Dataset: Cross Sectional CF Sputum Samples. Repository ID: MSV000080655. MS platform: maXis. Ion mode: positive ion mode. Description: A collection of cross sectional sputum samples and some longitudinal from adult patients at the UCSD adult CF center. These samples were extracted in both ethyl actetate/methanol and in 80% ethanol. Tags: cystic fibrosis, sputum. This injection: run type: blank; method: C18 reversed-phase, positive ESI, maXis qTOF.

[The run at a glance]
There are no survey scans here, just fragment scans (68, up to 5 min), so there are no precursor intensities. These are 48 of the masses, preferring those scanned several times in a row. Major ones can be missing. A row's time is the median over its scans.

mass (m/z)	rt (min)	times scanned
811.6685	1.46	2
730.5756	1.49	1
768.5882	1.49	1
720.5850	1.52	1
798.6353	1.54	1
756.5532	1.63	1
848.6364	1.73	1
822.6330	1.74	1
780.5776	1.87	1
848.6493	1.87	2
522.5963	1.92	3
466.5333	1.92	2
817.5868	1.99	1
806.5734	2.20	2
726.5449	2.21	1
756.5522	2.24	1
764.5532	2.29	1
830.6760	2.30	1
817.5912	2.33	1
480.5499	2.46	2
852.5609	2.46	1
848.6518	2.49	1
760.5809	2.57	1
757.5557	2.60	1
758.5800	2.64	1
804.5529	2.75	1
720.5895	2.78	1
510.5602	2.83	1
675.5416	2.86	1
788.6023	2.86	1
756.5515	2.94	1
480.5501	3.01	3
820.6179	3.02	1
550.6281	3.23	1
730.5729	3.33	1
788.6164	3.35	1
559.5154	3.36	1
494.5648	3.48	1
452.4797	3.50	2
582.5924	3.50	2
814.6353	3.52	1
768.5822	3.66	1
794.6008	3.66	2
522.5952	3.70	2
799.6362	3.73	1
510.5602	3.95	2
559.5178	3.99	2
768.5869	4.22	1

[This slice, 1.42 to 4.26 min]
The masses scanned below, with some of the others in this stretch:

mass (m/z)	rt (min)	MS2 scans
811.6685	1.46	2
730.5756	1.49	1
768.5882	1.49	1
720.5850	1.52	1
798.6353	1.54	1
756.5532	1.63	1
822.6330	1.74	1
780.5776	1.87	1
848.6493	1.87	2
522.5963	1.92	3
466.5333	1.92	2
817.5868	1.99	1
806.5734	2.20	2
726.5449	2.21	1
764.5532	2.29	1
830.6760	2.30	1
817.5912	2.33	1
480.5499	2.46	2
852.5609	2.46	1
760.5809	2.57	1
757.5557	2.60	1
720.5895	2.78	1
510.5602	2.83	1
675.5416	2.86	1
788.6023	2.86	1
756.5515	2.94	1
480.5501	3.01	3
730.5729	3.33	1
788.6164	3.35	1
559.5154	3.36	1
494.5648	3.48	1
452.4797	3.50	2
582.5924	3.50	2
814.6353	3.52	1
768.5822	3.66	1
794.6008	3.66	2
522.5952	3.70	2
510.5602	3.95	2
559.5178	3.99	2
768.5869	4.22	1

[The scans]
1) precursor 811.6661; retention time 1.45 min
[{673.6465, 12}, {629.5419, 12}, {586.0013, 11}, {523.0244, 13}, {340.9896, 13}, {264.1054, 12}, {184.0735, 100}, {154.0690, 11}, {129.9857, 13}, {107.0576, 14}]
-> Level 3: SM 42:3;O2 | C47H91N2O6P | [M+H]+.

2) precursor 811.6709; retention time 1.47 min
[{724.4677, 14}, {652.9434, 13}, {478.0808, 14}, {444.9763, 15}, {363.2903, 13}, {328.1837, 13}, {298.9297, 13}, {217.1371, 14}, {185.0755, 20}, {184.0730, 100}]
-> sphingomyelin; SM 42:3;O2; C47H91N2O6P; [M+H]+.

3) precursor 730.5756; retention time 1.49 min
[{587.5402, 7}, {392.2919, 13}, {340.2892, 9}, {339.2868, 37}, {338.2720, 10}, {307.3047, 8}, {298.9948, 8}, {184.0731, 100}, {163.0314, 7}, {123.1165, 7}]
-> Tentative composition C41H81NO7P+.
Peak assignments: 123.1165 C9H15+; 339.2868 C21H39O3+; 587.5402 C39H71O3+

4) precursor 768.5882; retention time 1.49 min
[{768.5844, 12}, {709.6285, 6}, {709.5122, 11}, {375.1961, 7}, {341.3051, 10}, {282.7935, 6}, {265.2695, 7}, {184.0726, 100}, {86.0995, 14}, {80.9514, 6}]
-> C44H83NO7P+; most likely C44H82NO7P as [M+H]+. No structure assigned.
Peak assignments: 341.3051 C21H41O3+; 709.5122 C41H74O7P+; 768.5844 precursor

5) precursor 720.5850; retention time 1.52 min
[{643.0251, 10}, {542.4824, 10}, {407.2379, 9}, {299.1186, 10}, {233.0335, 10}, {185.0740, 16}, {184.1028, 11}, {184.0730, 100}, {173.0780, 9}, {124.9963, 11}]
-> Likely the lipid PC O-32:0 (C40H82NO7P, [M+H]+).

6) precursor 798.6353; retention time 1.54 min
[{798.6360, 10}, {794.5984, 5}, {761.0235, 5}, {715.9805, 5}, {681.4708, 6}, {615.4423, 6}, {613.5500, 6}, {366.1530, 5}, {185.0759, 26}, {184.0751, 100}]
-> Lipid: PC O-38:3 (C46H88NO7P, [M+H]+).
Peak assignments: 615.4423 C34H64O7P+; 798.6360 precursor

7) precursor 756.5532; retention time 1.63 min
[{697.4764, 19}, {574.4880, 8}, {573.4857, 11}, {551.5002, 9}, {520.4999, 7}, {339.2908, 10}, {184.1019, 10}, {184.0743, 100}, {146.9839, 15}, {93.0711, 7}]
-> Likely the lipid PC 34:3 (C42H78NO8P, [M+H]+).
Peak assignments: 339.2908 C21H39O3+; 551.5002 C35H67O4+; 573.4857 C37H65O4+; 697.4764 C39H70O8P+

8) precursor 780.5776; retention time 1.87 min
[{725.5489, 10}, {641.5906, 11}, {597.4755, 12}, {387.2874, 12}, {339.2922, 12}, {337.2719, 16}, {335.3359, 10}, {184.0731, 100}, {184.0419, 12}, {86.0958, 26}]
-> No confident match or formula.

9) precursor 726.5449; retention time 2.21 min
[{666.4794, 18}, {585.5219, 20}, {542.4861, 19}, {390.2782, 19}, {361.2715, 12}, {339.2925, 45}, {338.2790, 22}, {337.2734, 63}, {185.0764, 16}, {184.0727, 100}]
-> The ion is C41H77NO7P+.
Peak assignments: 337.2734 C21H37O3+; 339.2925 C24H37N+•; 361.2715 C23H37O3+; 585.5219 C39H69O3+

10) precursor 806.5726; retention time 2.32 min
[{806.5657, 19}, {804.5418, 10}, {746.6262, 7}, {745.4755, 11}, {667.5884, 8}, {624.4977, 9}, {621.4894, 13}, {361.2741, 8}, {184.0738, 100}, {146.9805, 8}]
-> C46H81NO8P+; most likely C46H80NO8P as [M+H]+. No structure assigned.
Peak assignments: 361.2741 C23H37O3+; 806.5657 precursor

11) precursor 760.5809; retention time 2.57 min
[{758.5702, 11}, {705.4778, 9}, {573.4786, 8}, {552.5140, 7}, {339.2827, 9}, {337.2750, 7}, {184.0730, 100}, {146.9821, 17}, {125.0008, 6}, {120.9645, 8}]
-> Likely the lipid PC 34:1 (C42H82NO8P, [M+H]+).
Peak assignments: 125.0008 C2H6O4P+; 337.2750 C21H37O3+

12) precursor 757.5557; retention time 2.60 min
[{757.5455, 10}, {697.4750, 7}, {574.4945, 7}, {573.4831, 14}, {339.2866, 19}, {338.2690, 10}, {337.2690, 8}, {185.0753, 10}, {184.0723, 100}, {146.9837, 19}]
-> Unassigned.

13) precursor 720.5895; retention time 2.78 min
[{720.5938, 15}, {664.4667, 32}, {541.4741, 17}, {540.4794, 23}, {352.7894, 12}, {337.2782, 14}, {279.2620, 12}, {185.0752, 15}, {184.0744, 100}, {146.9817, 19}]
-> Likely the lipid PC O-32:0 (C40H82NO7P, [M+H]+).

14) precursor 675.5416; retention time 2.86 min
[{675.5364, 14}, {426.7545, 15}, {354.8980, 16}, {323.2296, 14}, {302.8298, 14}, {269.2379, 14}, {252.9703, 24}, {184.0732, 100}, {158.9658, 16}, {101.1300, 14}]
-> Level 3: SM 32:1;O2 | C37H75N2O6P | [M+H]+.

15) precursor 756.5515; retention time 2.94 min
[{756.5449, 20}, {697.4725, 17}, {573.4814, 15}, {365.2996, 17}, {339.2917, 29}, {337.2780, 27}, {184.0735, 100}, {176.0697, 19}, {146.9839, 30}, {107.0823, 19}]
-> Tentative composition C42H79NO8P+.
Peak assignments: 176.0697 C10H10NO2+; 337.2780 C24H35N+•; 339.2917 C24H37N+•; 756.5449 precursor

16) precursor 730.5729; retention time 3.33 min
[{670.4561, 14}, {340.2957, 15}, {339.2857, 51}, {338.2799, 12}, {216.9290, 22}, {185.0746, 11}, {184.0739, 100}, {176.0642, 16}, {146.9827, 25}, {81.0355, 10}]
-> Tentative composition C41H81NO7P+. A better scan would help confirm this.

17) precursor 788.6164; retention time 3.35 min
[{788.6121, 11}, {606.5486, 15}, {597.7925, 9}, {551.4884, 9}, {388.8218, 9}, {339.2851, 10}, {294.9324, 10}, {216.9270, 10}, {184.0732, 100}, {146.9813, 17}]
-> Likely the lipid PC 36:1 (C44H86NO8P, [M+H]+).
Peak assignments: 606.5486 C38H72NO4+; 788.6121 precursor

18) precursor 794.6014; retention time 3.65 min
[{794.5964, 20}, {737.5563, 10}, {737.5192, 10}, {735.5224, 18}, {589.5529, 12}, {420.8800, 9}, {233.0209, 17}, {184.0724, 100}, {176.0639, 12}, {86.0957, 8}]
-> Lipid: PC O-38:5 (C46H84NO7P, [M+H]+).
Peak assignments: 86.0957 C5H12N+; 233.0209 C8H10O6P+; 589.5529 C39H73O3+; 794.5964 precursor

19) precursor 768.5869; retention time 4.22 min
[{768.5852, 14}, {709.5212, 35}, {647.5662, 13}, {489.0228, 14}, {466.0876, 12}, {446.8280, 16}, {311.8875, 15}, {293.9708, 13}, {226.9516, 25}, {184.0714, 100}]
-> Tentative composition C44H83NO7P+.

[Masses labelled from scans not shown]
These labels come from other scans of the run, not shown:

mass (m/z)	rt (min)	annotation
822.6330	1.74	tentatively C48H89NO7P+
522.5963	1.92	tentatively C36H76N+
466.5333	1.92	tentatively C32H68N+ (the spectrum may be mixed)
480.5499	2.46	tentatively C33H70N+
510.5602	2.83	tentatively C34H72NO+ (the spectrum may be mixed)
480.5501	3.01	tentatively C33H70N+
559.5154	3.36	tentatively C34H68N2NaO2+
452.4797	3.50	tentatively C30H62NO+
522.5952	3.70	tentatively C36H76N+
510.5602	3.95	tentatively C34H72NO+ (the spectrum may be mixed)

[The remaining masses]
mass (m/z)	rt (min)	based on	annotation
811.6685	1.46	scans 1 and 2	SM 42:3;O2, C47H91N2O6P [M+H]+
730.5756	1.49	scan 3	tentatively C41H81NO7P+
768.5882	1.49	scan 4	probably C44H82NO7P [M+H]+
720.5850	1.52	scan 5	likely PC O-32:0, C40H82NO7P [M+H]+
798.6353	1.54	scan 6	PC O-38:3, C46H88NO7P [M+H]+
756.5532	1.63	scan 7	likely PC 34:3, C42H78NO8P [M+H]+
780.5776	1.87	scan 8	unknown
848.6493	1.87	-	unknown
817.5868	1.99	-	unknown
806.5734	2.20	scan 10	probably C46H80NO8P [M+H]+
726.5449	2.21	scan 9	C41H77NO7P+
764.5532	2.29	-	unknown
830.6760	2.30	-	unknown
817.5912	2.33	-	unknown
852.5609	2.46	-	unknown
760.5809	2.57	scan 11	likely PC 34:1, C42H82NO8P [M+H]+
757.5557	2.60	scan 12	unknown
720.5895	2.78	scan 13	likely PC O-32:0, C40H82NO7P [M+H]+
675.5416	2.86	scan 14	SM 32:1;O2, C37H75N2O6P [M+H]+
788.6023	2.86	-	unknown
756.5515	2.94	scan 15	tentatively C42H79NO8P+
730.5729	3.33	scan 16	tentatively C41H81NO7P+
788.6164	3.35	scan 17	likely PC 36:1, C44H86NO8P [M+H]+
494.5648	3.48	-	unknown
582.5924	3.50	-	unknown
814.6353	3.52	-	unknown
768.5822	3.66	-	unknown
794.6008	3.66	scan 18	PC O-38:5, C46H84NO7P [M+H]+
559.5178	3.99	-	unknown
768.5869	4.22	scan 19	tentatively C44H83NO7P+